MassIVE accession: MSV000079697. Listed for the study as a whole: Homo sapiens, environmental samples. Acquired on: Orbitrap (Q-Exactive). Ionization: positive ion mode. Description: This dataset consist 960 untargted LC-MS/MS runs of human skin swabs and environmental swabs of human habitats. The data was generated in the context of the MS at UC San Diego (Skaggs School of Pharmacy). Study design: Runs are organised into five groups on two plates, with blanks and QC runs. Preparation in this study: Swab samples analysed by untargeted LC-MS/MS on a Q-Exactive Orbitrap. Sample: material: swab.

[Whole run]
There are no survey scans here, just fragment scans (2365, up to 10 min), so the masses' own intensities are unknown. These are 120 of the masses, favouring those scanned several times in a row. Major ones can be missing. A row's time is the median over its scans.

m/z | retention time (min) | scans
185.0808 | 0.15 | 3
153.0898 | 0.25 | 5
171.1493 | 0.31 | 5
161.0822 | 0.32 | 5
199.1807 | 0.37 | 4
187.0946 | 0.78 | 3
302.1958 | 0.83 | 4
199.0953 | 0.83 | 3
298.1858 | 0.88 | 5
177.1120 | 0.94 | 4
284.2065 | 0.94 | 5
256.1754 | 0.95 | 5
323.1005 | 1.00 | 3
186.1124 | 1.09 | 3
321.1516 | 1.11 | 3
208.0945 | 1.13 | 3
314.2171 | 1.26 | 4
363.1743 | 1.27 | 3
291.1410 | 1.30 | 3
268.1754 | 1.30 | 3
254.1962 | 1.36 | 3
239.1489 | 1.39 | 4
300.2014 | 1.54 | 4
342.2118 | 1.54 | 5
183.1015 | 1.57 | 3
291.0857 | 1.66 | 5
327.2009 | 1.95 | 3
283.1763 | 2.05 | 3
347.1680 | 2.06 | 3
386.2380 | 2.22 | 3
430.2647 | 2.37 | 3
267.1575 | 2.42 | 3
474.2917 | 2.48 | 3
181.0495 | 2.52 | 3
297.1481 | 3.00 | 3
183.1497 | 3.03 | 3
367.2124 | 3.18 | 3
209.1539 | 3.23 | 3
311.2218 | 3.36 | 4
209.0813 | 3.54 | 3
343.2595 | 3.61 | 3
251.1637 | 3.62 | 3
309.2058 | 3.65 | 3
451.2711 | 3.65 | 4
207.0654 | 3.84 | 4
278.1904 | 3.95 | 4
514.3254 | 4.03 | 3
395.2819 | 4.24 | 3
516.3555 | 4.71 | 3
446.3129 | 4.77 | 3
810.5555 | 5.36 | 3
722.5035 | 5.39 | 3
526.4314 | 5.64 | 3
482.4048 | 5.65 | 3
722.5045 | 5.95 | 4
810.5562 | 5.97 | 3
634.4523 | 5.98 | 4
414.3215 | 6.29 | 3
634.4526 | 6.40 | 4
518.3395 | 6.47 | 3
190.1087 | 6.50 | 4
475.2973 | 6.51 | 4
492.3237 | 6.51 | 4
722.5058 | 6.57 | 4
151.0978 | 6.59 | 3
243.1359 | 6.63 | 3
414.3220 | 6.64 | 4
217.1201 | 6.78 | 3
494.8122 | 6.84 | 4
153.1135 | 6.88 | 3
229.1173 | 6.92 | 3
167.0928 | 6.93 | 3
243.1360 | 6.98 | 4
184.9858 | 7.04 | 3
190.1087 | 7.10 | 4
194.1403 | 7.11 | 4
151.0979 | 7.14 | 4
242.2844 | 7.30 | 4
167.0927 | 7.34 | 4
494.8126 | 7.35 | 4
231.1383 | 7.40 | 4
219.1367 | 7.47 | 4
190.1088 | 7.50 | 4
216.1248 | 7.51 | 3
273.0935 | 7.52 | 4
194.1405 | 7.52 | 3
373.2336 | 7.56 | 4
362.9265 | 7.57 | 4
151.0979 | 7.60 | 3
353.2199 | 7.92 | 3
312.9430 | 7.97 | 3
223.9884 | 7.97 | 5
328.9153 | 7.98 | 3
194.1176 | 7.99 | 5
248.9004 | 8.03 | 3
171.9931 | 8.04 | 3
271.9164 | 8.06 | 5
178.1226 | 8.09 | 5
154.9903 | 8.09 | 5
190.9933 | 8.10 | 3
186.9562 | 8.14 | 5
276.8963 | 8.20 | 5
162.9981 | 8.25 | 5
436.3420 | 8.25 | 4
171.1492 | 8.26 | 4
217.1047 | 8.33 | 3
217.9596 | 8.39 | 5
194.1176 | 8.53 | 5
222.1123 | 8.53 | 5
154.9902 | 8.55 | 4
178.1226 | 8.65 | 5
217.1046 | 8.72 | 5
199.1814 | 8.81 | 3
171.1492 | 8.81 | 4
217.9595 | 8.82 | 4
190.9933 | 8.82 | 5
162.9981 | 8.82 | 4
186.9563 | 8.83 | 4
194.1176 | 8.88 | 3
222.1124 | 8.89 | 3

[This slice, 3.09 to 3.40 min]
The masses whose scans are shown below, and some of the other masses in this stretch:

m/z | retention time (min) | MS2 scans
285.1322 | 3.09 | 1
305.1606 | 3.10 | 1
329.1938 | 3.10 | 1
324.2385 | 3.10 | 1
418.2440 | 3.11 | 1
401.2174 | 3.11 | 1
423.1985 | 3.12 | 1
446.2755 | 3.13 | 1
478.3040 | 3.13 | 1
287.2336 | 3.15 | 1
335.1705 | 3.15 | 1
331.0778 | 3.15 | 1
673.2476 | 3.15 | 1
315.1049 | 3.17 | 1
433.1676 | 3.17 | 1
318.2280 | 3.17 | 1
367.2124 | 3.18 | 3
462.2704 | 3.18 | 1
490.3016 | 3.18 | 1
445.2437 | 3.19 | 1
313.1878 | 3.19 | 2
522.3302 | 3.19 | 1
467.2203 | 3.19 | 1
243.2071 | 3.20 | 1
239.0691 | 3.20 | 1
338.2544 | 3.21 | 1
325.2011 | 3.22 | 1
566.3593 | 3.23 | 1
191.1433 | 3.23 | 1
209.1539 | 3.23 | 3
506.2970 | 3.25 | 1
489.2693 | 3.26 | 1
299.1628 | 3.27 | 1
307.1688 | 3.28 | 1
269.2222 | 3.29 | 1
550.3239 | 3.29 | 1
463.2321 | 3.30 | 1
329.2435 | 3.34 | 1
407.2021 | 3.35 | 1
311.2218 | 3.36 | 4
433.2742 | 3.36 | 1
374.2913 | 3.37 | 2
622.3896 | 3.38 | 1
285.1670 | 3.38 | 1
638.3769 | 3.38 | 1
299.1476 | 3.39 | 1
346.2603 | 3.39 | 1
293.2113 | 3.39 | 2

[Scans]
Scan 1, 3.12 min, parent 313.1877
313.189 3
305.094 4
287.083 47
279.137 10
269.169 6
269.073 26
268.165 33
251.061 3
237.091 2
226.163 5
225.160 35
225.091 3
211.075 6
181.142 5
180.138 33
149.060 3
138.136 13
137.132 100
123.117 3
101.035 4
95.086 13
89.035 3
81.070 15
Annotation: Fragments with one fitting formula: 137.132 C10H17+, 95.086 C7H11+, 81.070 C6H9+. No formula scored well. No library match.

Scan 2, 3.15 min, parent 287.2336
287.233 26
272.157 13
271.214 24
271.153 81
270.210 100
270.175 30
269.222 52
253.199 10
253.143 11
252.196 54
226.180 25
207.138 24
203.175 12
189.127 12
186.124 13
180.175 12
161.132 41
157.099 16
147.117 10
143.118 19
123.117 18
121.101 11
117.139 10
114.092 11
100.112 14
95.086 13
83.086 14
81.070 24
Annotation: Ion formula probably C15H31N2O3+. A better scan would help confirm this. Confidence 0.65.
Possible structures for C15H30N2O3 [M+H]+ (probability): carboxymethyl-dimethyl-[3-(octanoylamino)propyl]azanium, CCCCCCCC(=O)NCCC[N+](C)(C)CC(=O)[O-] (0.39); not listed (0.61)

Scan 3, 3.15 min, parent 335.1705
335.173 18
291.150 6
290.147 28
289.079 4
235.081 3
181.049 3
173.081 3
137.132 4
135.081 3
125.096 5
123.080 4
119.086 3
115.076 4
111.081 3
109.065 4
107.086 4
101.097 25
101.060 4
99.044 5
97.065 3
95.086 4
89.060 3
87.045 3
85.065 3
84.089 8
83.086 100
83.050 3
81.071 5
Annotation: Ion formula probably C15H27O8+. Another ion of the same compound would help confirm this. Confidence 0.50.

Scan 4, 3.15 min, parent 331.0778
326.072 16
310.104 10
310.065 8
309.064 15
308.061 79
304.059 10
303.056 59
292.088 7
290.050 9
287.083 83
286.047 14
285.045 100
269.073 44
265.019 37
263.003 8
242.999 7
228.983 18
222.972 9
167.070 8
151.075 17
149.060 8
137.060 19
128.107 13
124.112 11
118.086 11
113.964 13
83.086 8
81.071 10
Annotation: Fragments with one fitting formula: 128.107 C7H14NO+, 124.112 C8H14N+, 118.086 C5H12NO2+, 83.086 C6H11+, 81.071 C6H9+. No formula scored well. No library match.

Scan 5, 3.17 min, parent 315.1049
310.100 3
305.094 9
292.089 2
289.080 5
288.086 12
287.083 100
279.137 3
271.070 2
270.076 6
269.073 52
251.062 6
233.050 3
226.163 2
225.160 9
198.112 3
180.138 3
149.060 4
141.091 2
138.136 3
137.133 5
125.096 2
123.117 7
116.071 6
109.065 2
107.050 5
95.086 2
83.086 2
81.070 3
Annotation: Reads as metal adduct ion. Confidence 0.50.

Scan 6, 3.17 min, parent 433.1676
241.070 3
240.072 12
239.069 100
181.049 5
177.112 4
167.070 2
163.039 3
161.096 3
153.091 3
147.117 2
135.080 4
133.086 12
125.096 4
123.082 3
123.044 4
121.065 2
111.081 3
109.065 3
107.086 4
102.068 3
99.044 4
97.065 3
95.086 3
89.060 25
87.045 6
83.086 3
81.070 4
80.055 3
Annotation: Fragments with one fitting formula: 89.060 C4H9O2+, 87.045 C4H7O2+. Possible markers: 89.060 (polyethylene glycol unit). No formula scored well. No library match.

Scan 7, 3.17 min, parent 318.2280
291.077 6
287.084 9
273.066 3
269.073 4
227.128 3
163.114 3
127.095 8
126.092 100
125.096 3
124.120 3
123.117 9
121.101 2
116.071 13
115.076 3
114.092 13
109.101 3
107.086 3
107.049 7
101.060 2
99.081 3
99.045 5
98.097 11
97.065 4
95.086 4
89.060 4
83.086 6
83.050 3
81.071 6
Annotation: Likely formula C16H31NO5 ([M+H]+, ion C16H32NO5+). A better scan would help confirm this. Confidence 0.88.

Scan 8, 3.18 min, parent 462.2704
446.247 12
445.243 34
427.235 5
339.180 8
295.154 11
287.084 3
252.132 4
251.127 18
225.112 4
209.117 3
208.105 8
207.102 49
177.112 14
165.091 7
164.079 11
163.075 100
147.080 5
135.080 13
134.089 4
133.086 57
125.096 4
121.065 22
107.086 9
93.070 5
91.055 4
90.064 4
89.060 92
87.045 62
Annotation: Fragment formulas: 207.102 C12H15O3+, 163.075 C10H11O2+, 89.060 C4H9O2+, 87.045 C4H7O2+. Likely formula C22H36O9 ([M+NH4]+, ion C22H40NO9+). Confidence 0.98.

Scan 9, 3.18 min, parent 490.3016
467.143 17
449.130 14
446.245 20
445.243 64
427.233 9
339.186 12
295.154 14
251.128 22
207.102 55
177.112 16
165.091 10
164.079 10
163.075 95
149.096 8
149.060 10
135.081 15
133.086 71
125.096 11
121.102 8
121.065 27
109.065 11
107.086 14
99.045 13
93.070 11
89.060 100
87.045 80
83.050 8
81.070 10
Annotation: Peaks explained: 163.075 C10H11O2+, 89.060 C4H9O2+. Likely formula C24H40O9 ([M+NH4]+, ion C24H44NO9+). Confidence 0.82.

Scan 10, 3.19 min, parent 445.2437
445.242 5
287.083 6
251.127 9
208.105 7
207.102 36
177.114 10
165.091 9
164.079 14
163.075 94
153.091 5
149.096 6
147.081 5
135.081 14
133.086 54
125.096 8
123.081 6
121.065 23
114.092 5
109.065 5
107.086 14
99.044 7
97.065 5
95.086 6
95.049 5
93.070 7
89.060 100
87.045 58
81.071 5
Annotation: Comes out with scan 8, and together they fit one molecule, C22H36O9, as [M+NH4]+ there and [M+H]+ here. So this ion is probably C22H37O9+.

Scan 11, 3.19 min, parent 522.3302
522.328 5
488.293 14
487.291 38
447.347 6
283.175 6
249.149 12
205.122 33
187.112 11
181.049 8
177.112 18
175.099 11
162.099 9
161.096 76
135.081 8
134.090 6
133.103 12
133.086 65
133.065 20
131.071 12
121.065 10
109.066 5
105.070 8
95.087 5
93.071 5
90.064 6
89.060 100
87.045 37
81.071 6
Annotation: Fragments with one fitting formula: 131.071 C6H11O3+, 121.065 C8H9O+, 105.070 C8H9+, 89.060 C4H9O2+, 87.045 C4H7O2+. Possible markers: 89.060 (polyethylene glycol unit). No formula scored well. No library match.

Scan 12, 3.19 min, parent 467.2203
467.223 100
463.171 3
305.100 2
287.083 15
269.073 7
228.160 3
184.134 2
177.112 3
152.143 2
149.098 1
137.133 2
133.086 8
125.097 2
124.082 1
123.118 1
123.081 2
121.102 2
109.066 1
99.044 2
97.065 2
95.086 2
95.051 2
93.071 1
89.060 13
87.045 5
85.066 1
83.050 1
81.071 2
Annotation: Fragments with one fitting formula: 123.081 C8H11O+, 121.102 C9H13+, 99.044 C5H7O2+, 89.060 C4H9O2+, 87.045 C4H7O2+. Possible markers: 89.060 (polyethylene glycol unit). Formula candidates: C23H35N2O6S+, score 0.40. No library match.

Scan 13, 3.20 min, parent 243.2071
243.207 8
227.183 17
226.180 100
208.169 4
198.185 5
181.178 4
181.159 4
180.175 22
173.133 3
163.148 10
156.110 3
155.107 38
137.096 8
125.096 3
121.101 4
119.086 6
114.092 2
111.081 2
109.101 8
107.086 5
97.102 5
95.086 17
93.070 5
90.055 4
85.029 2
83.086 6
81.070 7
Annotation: Peaks explained: 226.180 C13H24NO2+, 155.107 C9H15O2+. Likely formula C13H26N2O2 ([M+H]+, ion C13H27N2O2+). Confidence 0.85. Likely class: Fatty Acyls.
Possible structures for C13H26N2O2 [M+H]+ (probability): tridecanediamide, NC(=O)CCCCCCCCCCCC(N)=O (0.39); not listed (0.61)

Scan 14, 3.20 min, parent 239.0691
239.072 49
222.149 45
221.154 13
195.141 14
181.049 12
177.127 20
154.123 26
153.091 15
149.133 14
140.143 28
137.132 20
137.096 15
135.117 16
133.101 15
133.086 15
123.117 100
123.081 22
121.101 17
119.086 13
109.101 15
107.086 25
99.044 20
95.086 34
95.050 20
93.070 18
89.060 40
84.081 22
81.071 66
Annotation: Fragments with one fitting formula: 99.044 C5H7O2+, 95.086 C7H11+, 89.060 C4H9O2+, 84.081 C5H10N+, 81.071 C6H9+. Possible markers: 89.060 (polyethylene glycol unit), 84.081 (lysine or pipecolate immonium). No formula scored well. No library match.

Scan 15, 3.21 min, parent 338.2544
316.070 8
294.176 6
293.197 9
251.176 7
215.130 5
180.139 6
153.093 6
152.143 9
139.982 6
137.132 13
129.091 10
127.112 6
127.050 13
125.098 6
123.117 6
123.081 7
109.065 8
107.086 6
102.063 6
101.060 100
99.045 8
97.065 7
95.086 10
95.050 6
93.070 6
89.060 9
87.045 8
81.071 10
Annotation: Fragments with one fitting formula: 137.132 C10H17+, 129.091 C7H13O2+, 127.050 C5H7N2O2+, 101.060 C5H9O2+, 95.086 C7H11+. Formula candidates: C16H36NO6+, score 0.29. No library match.

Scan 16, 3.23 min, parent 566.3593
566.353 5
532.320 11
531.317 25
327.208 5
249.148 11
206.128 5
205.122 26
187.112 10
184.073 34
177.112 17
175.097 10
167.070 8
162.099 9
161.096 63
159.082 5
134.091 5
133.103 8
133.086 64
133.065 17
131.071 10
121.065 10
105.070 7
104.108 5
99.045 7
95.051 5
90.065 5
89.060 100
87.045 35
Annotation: Fragments with one fitting formula: 131.071 C6H11O3+, 121.065 C8H9O+, 105.070 C8H9+, 89.060 C4H9O2+, 87.045 C4H7O2+. Possible markers: 89.060 (polyethylene glycol unit). No formula scored well. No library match.

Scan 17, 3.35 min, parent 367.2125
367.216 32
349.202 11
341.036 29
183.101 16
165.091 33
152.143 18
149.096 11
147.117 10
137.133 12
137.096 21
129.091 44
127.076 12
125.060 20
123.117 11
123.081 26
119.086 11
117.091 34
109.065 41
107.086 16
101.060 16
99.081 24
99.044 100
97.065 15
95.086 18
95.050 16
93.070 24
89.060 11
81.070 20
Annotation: Mass differences fit H2O to 349.202. Ion formula probably C20H31O6+. A better scan would help confirm this. Confidence 0.85.

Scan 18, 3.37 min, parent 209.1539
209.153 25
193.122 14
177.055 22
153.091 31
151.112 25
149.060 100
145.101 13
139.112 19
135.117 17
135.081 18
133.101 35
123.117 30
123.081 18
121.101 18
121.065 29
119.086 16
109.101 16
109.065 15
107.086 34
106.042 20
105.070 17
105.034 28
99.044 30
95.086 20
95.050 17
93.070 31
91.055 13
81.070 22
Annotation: Mass differences fit C4H8 to 153.091. Peaks explained: 153.091 C9H13O2+, 107.086 C8H11+, 99.044 C5H7O2+, 93.070 C7H9+. Likely formula C13H20O2 ([M+H]+, ion C13H21O2+). Confidence 0.81.
Possible structures for C13H20O2 [M+H]+ (probability): CC(=O)C=CC12OC1(C)CCCC2(C)C (0.09); CC1=CC(=O)CC(C)(C)C1C=CC(C)O (0.06); not listed (0.85)

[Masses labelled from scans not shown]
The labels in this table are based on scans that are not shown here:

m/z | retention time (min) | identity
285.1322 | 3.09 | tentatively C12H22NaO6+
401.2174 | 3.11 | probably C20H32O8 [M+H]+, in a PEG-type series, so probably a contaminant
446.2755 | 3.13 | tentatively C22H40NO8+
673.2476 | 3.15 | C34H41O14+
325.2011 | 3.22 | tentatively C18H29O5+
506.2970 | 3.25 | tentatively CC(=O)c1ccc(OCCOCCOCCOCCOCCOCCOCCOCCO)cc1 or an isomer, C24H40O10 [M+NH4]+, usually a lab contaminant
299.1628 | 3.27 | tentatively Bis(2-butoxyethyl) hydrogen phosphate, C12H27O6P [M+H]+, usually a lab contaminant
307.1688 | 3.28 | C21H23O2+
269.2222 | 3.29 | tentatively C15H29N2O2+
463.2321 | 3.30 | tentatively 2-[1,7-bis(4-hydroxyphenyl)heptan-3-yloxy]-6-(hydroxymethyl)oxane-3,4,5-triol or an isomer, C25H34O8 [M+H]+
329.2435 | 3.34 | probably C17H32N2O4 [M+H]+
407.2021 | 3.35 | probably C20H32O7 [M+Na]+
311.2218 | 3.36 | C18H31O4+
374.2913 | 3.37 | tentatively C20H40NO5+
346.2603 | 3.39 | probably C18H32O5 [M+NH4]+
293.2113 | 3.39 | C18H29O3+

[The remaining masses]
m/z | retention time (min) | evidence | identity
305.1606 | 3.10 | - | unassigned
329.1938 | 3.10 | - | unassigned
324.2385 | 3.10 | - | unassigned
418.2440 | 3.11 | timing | probably [M+NH4]+ of the molecule that gives 401.2174 (C20H32O8), in a PEG-type series, so probably a contaminant
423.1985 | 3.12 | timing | probably [M+Na]+ of the molecule that gives 401.2174 (C20H32O8), in a PEG-type series, so probably a contaminant
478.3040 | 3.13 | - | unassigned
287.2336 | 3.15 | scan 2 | tentatively C15H31N2O3+
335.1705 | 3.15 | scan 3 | tentatively C15H27O8+
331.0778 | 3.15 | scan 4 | unassigned
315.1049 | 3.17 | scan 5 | probably a metal adduct ion
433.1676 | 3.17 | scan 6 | unassigned
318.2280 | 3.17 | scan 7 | probably C16H31NO5 [M+H]+
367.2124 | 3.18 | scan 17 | tentatively C20H31O6+
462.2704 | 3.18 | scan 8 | probably C22H36O9 [M+NH4]+, in a PEG-type series, so probably a contaminant
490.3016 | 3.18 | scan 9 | probably C24H40O9 [M+NH4]+
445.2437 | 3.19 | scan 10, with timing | probably [M+H]+ of the molecule that gives 462.2704 (C22H36O9), in a PEG-type series, so probably a contaminant
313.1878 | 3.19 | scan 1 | unassigned
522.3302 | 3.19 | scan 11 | unassigned
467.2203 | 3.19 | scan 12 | unassigned
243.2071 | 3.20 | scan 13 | probably C13H26N2O2 [M+H]+
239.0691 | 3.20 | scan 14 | unassigned
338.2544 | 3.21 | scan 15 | unassigned
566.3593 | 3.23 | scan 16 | unassigned
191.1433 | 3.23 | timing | probably [M+H-H2O]+ of the molecule that gives 209.1539 (C13H20O2)
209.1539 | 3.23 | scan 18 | probably C13H20O2 [M+H]+
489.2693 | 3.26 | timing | probably [M+H]+ of the molecule that gives 506.2970 (tentatively CC(=O)c1ccc(OCCOCCOCCOCCOCCOCCOCCOCCO)cc1 or an isomer), usually a lab contaminant
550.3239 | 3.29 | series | likely an ethoxylated polymer, one of a series with steps of C2H4O
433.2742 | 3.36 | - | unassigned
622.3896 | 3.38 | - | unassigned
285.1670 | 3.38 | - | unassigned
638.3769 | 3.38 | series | likely an ethoxylated polymer, one of a series with steps of C2H4O
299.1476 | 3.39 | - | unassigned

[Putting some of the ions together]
- At 3.11 min, 3 masses probably come from one molecule, C20H32O8, in a PEG-type series, so probably a contaminant: 401.2174 [M+H]+, 423.1985 [M+Na]+ and 418.2440 [M+NH4]+.
- At 3.18 min, 2 masses probably come from one molecule, C22H36O9, in a PEG-type series, so probably a contaminant: 462.2704 [M+NH4]+ and 445.2437 [M+H]+.
- At 3.23 min, 2 masses probably come from one molecule, C13H20O2: 209.1539 [M+H]+ and 191.1433 [M+H-H2O]+.
- At 3.25 min, 2 masses probably come from one molecule, tentatively CC(=O)c1ccc(OCCOCCOCCOCCOCCOCCOCCOCCO)cc1 or an isomer (C24H40O10), usually a lab contaminant: 506.2970 [M+NH4]+ and 489.2693 [M+H]+.